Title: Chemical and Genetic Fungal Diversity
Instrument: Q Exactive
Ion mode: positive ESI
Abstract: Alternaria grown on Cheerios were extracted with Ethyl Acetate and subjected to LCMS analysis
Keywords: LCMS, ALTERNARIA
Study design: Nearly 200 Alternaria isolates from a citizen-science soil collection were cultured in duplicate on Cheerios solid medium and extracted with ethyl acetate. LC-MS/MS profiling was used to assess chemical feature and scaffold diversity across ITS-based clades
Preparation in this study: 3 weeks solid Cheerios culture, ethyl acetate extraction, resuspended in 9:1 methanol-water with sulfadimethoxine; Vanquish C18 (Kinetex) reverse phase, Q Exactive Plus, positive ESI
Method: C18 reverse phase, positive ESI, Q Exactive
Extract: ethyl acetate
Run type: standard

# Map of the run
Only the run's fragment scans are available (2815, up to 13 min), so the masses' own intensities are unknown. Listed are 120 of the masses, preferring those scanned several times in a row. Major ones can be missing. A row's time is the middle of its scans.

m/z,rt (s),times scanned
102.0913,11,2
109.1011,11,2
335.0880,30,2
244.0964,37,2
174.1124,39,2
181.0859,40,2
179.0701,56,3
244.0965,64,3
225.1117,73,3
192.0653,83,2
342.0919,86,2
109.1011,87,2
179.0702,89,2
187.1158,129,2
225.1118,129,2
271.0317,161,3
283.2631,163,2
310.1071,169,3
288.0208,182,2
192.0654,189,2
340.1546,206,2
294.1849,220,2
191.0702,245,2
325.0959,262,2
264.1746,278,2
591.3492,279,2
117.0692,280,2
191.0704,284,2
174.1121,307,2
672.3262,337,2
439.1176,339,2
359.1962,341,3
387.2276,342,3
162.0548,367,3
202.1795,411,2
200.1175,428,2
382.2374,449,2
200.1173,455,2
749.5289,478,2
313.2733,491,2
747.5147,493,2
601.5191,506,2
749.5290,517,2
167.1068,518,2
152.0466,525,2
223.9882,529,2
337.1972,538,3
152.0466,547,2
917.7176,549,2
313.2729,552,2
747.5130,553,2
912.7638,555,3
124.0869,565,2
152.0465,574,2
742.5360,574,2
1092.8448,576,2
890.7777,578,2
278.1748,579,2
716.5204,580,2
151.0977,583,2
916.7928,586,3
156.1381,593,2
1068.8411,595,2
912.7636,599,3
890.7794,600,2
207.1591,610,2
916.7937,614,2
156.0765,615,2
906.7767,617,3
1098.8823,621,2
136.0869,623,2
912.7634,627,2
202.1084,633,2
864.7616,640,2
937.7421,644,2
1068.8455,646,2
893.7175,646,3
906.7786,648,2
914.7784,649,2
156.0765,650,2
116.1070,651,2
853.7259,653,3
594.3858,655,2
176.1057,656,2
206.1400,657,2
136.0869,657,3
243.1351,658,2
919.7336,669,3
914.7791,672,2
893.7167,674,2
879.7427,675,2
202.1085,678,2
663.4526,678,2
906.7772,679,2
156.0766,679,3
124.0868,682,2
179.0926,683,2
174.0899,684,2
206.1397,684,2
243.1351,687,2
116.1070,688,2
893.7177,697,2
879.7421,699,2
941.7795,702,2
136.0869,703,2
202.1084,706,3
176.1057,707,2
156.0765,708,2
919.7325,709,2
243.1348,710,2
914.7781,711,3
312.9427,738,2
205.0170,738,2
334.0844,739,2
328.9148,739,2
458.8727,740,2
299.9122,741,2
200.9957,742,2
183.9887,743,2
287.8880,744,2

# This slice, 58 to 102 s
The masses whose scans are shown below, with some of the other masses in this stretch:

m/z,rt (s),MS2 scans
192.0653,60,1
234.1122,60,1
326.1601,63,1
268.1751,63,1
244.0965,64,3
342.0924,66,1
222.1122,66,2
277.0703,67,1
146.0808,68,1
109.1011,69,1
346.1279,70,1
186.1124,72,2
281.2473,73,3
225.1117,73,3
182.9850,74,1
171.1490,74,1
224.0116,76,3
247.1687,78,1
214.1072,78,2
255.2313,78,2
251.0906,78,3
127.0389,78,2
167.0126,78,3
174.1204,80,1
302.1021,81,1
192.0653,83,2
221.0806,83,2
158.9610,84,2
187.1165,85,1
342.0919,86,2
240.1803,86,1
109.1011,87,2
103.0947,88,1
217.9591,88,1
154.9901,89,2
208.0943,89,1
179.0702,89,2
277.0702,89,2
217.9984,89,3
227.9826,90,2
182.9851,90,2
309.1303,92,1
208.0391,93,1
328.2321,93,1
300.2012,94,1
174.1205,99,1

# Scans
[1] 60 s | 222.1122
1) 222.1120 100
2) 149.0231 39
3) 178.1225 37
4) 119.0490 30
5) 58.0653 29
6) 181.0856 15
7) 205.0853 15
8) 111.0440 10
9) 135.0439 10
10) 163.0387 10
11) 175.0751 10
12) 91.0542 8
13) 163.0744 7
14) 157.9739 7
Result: Ion formula C12H16NO3+; adduct and structure open. Confidence 1.00.
Peak formulas, by exact mass:
  91.0542 = C7H7+ loss of C5H9NO3
  111.0440 = C6H7O2+ loss of C6H9NO
  119.0490 = C8H7O+ loss of C4H9NO2
  135.0439 = C8H7O2+ loss of C4H9NO
  149.0231 = C8H5O3+ loss of C4H11N
  163.0387 = C9H7O3+ loss of C3H9N
  163.0744 = C10H11O2+ loss of C2H5NO
  175.0751 = C11H11O2+ loss of CH5NO
  178.1225 = C11H16NO+ loss of CO2
  181.0856 = C10H13O3+ loss of C2H3N
  205.0853 = C12H13O3+ loss of NH3
  222.1120 = C12H16NO3+ precursor

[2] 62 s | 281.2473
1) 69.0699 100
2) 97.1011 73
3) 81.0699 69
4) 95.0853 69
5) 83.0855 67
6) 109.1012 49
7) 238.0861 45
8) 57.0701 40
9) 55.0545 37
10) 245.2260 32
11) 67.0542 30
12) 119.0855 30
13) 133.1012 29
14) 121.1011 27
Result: Ion formula C18H33O2+; adduct and structure open. Confidence 1.00.
Peak formulas, by exact mass:
  55.0545 = C4H7+
  57.0701 = C4H9+
  67.0542 = C5H7+
  69.0699 = C5H9+
  81.0699 = C6H9+
  83.0855 = C6H11+ loss of C12H22O2
  95.0853 = C7H11+ loss of C11H22O2
  97.1011 = C7H13+ loss of C11H20O2
  109.1012 = C8H13+ loss of C10H20O2
  119.0855 = C9H11+
  121.1011 = C9H13+ loss of C9H20O2
  133.1012 = C10H13+
  245.2260 = C18H29+ loss of 2 H2O

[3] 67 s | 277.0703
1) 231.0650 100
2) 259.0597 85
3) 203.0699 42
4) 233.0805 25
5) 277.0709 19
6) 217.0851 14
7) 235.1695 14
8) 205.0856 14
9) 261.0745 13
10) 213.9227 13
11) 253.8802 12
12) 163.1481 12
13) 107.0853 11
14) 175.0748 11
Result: Likely formula C14H12O6 ([M+H]+, ion C14H13O6+). Confidence 0.95.
Peak formulas, by exact mass:
  175.0748 = C11H11O2+ loss of C3H2O4
  203.0699 = C12H11O3+ loss of C2H2O3
  205.0856 = C12H13O3+ loss of C2O3
  231.0650 = C13H11O4+ loss of CH2O2
  233.0805 = C13H13O4+ loss of CO2
  259.0597 = C14H11O5+ loss of H2O
  277.0709 = C14H13O6+ precursor

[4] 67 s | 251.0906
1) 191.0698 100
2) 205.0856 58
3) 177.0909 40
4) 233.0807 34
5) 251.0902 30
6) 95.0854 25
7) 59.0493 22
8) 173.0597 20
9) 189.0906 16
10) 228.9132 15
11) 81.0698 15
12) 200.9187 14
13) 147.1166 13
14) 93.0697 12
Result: Ion formula C13H15O5+; adduct and structure open. Confidence 0.99.
Ranked candidates for C13H14O5 [M+H]+:
  Citrinin, CC1=C2C(=COC(C)C2C)C(O)=C(C(=O)O)C1=O, p=10%
  not listed, p=90%
Peak formulas, by exact mass:
  59.0493 = C3H7O+ loss of C10H8O4
  81.0698 = C6H9+ loss of C7H6O5
  93.0697 = C7H9+ loss of C6H6O5
  95.0854 = C7H11+ loss of C6H4O5
  173.0597 = C11H9O2+ loss of C2H6O3
  177.0909 = C11H13O2+ loss of C2H2O3
  189.0906 = C12H13O2+ loss of CH2O3
  191.0698 = C11H11O3+ loss of C2H4O2
  205.0856 = C12H13O3+ loss of CH2O2
  233.0807 = C13H13O4+ loss of H2O
  251.0902 = C13H15O5+ precursor

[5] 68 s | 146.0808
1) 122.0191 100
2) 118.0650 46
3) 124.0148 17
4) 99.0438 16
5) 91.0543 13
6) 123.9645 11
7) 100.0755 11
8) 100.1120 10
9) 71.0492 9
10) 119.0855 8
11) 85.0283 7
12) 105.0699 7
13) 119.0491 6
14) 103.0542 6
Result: Likely formula C6H11NO3 ([M+H]+, ion C6H12NO3+). Some main peaks are unassigned, so the spectrum may be mixed.

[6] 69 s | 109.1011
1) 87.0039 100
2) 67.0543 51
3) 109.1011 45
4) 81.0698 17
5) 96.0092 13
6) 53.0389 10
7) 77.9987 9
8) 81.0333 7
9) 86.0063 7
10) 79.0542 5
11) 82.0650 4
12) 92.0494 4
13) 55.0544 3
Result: Ion formula C8H13+; adduct and structure open.

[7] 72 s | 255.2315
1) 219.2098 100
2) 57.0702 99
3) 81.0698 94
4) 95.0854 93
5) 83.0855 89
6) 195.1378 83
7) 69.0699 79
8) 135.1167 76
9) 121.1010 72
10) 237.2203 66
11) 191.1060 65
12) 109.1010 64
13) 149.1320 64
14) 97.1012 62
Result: Ion formula C16H31O2+; adduct and structure open. Confidence 1.00.
Peak formulas, by exact mass:
  57.0702 = C4H9+ loss of C12H22O2
  69.0699 = C5H9+ loss of C11H22O2
  81.0698 = C6H9+ loss of C10H22O2
  83.0855 = C6H11+ loss of C10H20O2
  95.0854 = C7H11+ loss of C9H20O2
  97.1012 = C7H13+ loss of C9H18O2
  109.1010 = C8H13+ loss of C8H18O2
  121.1010 = C9H13+
  135.1167 = C10H15+
  219.2098 = C16H27+ loss of 2 H2O
  237.2203 = C16H29O+ loss of H2O

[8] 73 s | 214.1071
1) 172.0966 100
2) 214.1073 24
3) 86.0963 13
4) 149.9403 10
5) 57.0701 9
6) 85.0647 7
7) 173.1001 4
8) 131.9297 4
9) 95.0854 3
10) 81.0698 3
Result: Ion formula C10H16NO4+; adduct and structure open. Confidence 1.00.
Peak formulas, by exact mass:
  57.0701 = C4H9+ loss of C6H7NO4
  85.0647 = C5H9O+ loss of C5H7NO3
  86.0963 = C5H12N+ loss of C5H4O4
  172.0966 = C8H14NO3+ loss of C2H2O
  214.1073 = C10H16NO4+ precursor

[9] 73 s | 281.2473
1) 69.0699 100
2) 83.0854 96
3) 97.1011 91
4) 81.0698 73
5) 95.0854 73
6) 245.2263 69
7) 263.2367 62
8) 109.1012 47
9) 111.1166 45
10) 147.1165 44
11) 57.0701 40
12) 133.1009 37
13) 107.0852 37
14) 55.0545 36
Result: Ion formula C18H33O2+; adduct and structure open. Confidence 1.00.
Peak formulas, by exact mass:
  55.0545 = C4H7+
  57.0701 = C4H9+
  69.0699 = C5H9+
  81.0698 = C6H9+
  83.0854 = C6H11+ loss of C12H22O2
  95.0854 = C7H11+ loss of C11H22O2
  97.1011 = C7H13+ loss of C11H20O2
  107.0852 = C8H11+ loss of C10H22O2
  109.1012 = C8H13+ loss of C10H20O2
  111.1166 = C8H15+ loss of C10H18O2
  133.1009 = C10H13+
  147.1165 = C11H15+
  245.2263 = C18H29+ loss of 2 H2O
  263.2367 = C18H31O+ loss of H2O

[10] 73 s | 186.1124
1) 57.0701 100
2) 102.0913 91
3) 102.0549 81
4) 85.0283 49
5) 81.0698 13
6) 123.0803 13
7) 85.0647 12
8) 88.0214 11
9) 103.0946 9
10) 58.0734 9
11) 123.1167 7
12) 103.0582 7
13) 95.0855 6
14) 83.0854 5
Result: Ion formula C9H16NO3+; adduct and structure open. Confidence 0.99.
Peak formulas, by exact mass:
  57.0701 = C4H9+ loss of C5H7NO3
  81.0698 = C6H9+ loss of C3H7NO3
  83.0854 = C6H11+ loss of C3H5NO3
  85.0283 = C4H5O2+ loss of C5H11NO
  85.0647 = C5H9O+ loss of C4H7NO2
  95.0855 = C7H11+ loss of C2H5NO3
  102.0549 = C4H8NO2+ loss of C5H8O
  102.0913 = C5H12NO+ loss of C4H4O2
  123.0803 = C8H11O+ loss of CH5NO2

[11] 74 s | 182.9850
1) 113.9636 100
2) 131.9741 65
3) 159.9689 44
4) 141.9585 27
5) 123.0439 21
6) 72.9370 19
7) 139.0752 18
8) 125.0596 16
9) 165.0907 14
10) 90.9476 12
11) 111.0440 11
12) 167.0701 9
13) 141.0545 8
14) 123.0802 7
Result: Likely iron adduct ion: FeC5H7N2O2+. A better scan would help confirm this. Confidence 0.92.

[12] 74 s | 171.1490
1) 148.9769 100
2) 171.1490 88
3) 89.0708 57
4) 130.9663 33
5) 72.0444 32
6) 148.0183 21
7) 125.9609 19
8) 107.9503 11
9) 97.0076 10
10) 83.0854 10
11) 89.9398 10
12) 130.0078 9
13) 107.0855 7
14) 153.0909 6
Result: Tentative composition C9H19N2O+. Some main peaks are unassigned, so the spectrum may be mixed.

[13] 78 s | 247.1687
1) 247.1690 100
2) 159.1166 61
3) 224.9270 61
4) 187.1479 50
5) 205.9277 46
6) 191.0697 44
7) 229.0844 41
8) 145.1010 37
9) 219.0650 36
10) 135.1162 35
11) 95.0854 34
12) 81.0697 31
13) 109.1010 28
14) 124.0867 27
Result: Ion formula C16H23O2+; adduct and structure open. Confidence 1.00.
Peak formulas, by exact mass:
  81.0697 = C6H9+ loss of C10H14O2
  95.0854 = C7H11+ loss of C9H12O2
  109.1010 = C8H13+ loss of C8H10O2
  135.1162 = C10H15+ loss of C6H8O2
  145.1010 = C11H13+ loss of C5H10O2
  159.1166 = C12H15+ loss of C4H8O2
  187.1479 = C14H19+ loss of C2H4O2
  247.1690 = C16H23O2+ precursor

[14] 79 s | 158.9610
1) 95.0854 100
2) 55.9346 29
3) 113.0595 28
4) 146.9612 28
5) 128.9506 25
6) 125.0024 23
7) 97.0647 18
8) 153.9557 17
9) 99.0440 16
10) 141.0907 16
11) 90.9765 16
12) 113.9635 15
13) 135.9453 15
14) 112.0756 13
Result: Likely iron adduct ion: FeC3H5NO3+. Confidence 0.97.

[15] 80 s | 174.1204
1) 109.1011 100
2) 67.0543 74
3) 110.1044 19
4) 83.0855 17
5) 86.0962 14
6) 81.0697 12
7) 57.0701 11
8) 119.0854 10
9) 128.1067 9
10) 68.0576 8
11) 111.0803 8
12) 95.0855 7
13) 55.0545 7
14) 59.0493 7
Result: Unknown.

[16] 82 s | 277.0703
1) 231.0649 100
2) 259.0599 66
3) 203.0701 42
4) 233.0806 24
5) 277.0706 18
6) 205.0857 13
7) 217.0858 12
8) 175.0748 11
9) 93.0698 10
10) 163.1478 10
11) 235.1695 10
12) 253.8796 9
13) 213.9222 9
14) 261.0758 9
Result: Likely formula C14H12O6 ([M+H]+, ion C14H13O6+). Confidence 0.94.
Peak formulas, by exact mass:
  93.0698 = C7H9+ loss of C7H4O6
  175.0748 = C11H11O2+ loss of C3H2O4
  203.0701 = C12H11O3+ loss of C2H2O3
  205.0857 = C12H13O3+ loss of C2O3
  231.0649 = C13H11O4+ loss of CH2O2
  233.0806 = C13H13O4+ loss of CO2
  259.0599 = C14H11O5+ loss of H2O
  277.0706 = C14H13O6+ precursor

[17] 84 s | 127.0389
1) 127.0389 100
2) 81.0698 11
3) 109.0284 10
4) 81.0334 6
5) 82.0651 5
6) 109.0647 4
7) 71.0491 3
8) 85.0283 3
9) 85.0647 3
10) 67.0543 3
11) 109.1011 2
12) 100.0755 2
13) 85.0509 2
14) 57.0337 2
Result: Neutral losses: H2O to 109.0284, C2H2O to 85.0283, CH2O2 to 81.0334. Fragments with one fitting formula: 109.0284 C6H5O2+, 85.0283 C4H5O2+, 81.0334 C5H5O+, 71.0491 C4H7O+, 67.0543 C5H7+, 57.0337 C3H5O+.

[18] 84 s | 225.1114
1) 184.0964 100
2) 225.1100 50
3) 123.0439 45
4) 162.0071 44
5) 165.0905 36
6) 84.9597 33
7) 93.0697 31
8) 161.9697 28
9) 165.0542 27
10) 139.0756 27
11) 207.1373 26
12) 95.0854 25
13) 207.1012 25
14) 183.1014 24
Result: Neutral losses: H2O to 207.1012, C2H2O to 183.1014, C2H4O2 to 165.0905, C5H8O4 to 93.0697. Fragments with one fitting formula: 139.0756 C8H11O2+, 123.0439 C7H7O2+, 95.0854 C7H11+, 93.0697 C7H9+.

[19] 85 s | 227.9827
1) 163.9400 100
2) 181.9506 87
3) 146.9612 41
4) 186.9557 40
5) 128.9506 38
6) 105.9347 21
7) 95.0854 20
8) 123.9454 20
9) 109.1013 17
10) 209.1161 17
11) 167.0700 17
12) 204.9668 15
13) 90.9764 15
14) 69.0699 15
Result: Likely iron adduct ion: FeC6H8N2O4+. Confidence 0.87.

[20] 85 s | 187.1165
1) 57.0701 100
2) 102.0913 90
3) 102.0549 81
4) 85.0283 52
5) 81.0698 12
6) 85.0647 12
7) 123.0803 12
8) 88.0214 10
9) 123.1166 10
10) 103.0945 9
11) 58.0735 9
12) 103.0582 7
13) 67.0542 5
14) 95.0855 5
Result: Fragments with one fitting formula: 123.1166 C9H15+, 85.0647 C5H9O+, 81.0698 C6H9+, 67.0542 C5H7+, 57.0701 C4H9+.

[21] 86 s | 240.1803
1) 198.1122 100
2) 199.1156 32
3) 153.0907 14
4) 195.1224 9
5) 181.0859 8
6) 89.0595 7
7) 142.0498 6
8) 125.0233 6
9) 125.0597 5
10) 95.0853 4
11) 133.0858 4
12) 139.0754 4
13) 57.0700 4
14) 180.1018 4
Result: Tentative composition C10H26NO5+. A better scan would help confirm this. Some main peaks are unassigned, so the spectrum may be mixed.

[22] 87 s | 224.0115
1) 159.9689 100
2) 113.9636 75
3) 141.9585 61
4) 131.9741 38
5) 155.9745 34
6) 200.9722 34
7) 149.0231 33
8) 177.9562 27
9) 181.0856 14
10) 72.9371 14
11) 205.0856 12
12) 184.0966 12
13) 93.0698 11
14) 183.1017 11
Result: Likely iron adduct ion: FeC7H10N3O2+. Confidence 0.88.

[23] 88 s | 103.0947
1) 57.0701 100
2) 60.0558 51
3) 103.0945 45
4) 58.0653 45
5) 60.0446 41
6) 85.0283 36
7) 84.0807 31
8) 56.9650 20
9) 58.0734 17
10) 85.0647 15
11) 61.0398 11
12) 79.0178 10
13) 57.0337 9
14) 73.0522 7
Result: Ion formula C5H12NO+; adduct and structure open. What was isolated is the M+1 isotope of that ion. Confidence 0.98.

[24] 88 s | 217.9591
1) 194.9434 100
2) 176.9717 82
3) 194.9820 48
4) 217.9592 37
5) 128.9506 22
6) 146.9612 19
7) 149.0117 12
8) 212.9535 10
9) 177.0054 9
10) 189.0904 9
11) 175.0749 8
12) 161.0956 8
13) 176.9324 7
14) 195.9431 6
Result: Reads as inorganic or metal-containing ion. Confidence 0.80.

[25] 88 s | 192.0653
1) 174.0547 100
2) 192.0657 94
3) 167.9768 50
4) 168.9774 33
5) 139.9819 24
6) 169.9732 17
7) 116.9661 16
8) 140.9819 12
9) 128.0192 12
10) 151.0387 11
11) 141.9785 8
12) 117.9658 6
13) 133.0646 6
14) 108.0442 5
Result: Ion formula C10H10NO3+; adduct and structure open.

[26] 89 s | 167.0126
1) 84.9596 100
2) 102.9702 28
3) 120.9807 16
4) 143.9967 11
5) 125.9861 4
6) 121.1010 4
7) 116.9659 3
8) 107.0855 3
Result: Reads as inorganic or metal-containing ion. Confidence 0.80.

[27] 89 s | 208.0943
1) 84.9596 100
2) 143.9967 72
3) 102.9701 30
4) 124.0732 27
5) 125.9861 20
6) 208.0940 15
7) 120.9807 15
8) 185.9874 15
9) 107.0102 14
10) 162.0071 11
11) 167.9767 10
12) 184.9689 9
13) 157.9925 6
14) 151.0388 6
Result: Tentative composition C9H15NNaO3+. Another ion of the same compound would help confirm this. Some main peaks are unassigned, so the spectrum may be mixed.

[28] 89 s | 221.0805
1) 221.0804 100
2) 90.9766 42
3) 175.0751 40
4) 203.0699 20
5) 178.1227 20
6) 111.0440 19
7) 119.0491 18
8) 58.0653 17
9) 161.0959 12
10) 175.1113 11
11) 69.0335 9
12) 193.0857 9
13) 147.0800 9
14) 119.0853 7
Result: Ion formula C12H13O4+; adduct and structure open. Confidence 1.00.
Peak formulas, by exact mass:
  69.0335 = C4H5O+ loss of C8H8O3
  111.0440 = C6H7O2+ loss of C6H6O2
  119.0491 = C8H7O+ loss of C4H6O3
  119.0853 = C9H11+ loss of C3H2O4
  147.0800 = C10H11O+ loss of C2H2O3
  175.0751 = C11H11O2+ loss of CH2O2
  193.0857 = C11H13O3+ loss of CO
  203.0699 = C12H11O3+ loss of H2O
  221.0804 = C12H13O4+ precursor

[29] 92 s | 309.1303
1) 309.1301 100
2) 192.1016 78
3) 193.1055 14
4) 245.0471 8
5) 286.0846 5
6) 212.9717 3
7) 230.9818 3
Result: Tentative composition C14H22NaO6+. Another ion of the same compound would help confirm this.

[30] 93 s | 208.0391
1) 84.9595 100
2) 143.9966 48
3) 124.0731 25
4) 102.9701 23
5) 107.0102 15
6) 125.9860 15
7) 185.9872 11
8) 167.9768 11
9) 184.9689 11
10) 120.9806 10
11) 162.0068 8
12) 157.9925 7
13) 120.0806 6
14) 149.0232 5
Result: Reads as inorganic or metal-containing ion. A better scan would help confirm this. Confidence 0.78.

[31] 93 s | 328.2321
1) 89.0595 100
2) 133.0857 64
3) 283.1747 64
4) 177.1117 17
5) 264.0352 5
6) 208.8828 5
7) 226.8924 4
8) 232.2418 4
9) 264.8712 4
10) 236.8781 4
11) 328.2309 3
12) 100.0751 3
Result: Tentatively CCOCCOCCOCCOCCOCCOCCO (C14H30O7, [M+NH4]+). Confidence 0.62. Likely class: Organooxygen compounds.
Ranked candidates for C14H30O7 [M+NH4]+:
  CCOCCOCCOCCOCCOCCOCCO, p=62%
  not listed, p=38%
Peak formulas, by exact mass:
  89.0595 = C4H9O2+
  133.0857 = C6H13O3+
  177.1117 = C8H17O4+
  283.1747 = C12H27O7+ loss of C2H7N
  328.2309 = C14H34NO7+ precursor

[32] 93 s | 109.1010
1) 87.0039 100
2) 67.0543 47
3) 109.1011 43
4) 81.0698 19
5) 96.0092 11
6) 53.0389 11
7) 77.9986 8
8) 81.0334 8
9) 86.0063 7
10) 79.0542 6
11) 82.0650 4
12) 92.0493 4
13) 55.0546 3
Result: Ion formula C8H13+; adduct and structure open.

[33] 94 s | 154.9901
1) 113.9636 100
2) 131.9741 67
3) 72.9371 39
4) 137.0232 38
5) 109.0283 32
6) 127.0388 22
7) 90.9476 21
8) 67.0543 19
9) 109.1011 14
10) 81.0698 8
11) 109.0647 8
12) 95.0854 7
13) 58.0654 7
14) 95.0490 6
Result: Likely iron adduct ion: FeC4H7N2O+. Confidence 0.93.

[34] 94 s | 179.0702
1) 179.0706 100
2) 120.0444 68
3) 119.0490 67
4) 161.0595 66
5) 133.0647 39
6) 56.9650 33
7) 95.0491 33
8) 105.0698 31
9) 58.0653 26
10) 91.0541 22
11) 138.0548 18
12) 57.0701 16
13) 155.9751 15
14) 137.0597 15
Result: Likely formula C10H10O3 ([M+H]+, ion C10H11O3+). Confidence 0.89.
Peak formulas, by exact mass:
  91.0541 = C7H7+ loss of C3H4O3
  95.0491 = C6H7O+ loss of C4H4O2
  105.0698 = C8H9+ loss of C2H2O3
  119.0490 = C8H7O+ loss of C2H4O2
  133.0647 = C9H9O+ loss of CH2O2
  137.0597 = C8H9O2+ loss of C2H2O
  161.0595 = C10H9O2+ loss of H2O
  179.0706 = C10H11O3+ precursor

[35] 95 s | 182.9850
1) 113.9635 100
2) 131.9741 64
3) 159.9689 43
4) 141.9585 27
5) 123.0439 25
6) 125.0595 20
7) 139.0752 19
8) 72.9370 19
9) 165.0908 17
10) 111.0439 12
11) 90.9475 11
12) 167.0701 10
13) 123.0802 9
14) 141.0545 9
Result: Likely iron adduct ion: FeC5H7N2O2+. A better scan would help confirm this. Confidence 0.92.

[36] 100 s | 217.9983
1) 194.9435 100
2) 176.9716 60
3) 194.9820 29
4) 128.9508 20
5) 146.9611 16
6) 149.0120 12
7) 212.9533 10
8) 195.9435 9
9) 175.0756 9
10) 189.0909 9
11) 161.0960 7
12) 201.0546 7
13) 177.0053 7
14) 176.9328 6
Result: Likely iron adduct ion: FeC5H10N2O4+. Confidence 0.85.

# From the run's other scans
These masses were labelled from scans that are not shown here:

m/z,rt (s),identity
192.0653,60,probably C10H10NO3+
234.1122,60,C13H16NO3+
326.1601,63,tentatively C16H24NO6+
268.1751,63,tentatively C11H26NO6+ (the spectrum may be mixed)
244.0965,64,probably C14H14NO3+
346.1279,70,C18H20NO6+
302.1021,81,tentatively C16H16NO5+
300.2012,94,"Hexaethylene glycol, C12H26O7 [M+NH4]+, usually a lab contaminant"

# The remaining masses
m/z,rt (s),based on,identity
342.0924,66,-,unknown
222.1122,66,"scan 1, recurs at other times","C12H16NO3+ (perhaps background, or a peak's tail)"
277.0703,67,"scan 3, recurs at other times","probably C14H12O6 [M+H]+ (perhaps background, or a peak's tail)"
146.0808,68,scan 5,probably C6H11NO3 [M+H]+ (the spectrum may be mixed)
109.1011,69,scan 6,probably C8H13+
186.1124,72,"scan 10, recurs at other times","C9H16NO3+ (perhaps background, or a peak's tail)"
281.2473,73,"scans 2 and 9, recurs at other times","C18H33O2+ (perhaps background, or a peak's tail)"
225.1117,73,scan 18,unknown
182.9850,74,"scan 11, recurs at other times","probably an iron adduct ion (perhaps background, or a peak's tail)"
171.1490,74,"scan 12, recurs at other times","tentatively C9H19N2O+ (the spectrum may be mixed) (perhaps background, or a peak's tail)"
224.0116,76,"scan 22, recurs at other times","probably an iron adduct ion (perhaps background, or a peak's tail)"
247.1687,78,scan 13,C16H23O2+
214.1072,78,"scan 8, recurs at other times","C10H16NO4+ (perhaps background, or a peak's tail)"
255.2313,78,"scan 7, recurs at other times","C16H31O2+ (perhaps background, or a peak's tail)"
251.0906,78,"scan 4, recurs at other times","C13H15O5+ (perhaps background, or a peak's tail)"
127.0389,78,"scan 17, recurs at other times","unknown (perhaps background, or a peak's tail)"
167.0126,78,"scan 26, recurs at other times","probably an inorganic or metal-containing ion (perhaps background, or a peak's tail)"
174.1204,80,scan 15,unknown
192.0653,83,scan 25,probably C10H10NO3+
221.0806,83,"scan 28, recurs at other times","C12H13O4+ (perhaps background, or a peak's tail)"
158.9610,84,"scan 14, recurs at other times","probably an iron adduct ion (perhaps background, or a peak's tail)"
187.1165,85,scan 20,unknown
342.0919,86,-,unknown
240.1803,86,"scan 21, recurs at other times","tentatively C10H26NO5+ (the spectrum may be mixed) (perhaps background, or a peak's tail)"
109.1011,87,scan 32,probably C8H13+
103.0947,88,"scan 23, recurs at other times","perhaps an isotope peak of C5H12NO+ (perhaps background, or a peak's tail)"
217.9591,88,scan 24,probably an inorganic or metal-containing ion
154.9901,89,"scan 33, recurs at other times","probably an iron adduct ion (perhaps background, or a peak's tail)"
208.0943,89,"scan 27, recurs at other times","tentatively C9H15NNaO3+ (the spectrum may be mixed) (perhaps background, or a peak's tail)"
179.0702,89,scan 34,probably C10H10O3 [M+H]+
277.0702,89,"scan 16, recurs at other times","probably C14H12O6 [M+H]+ (perhaps background, or a peak's tail)"
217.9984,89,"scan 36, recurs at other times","probably an iron adduct ion (perhaps background, or a peak's tail)"
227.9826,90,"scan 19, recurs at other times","probably an iron adduct ion (perhaps background, or a peak's tail)"
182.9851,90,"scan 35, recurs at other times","probably an iron adduct ion (perhaps background, or a peak's tail)"
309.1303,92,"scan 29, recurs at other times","tentatively C14H22NaO6+ (perhaps background, or a peak's tail)"
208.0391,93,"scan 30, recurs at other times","probably an inorganic or metal-containing ion (perhaps background, or a peak's tail)"
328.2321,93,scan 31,"tentatively CCOCCOCCOCCOCCOCCOCCO, C14H30O7 [M+NH4]+, usually a lab contaminant"
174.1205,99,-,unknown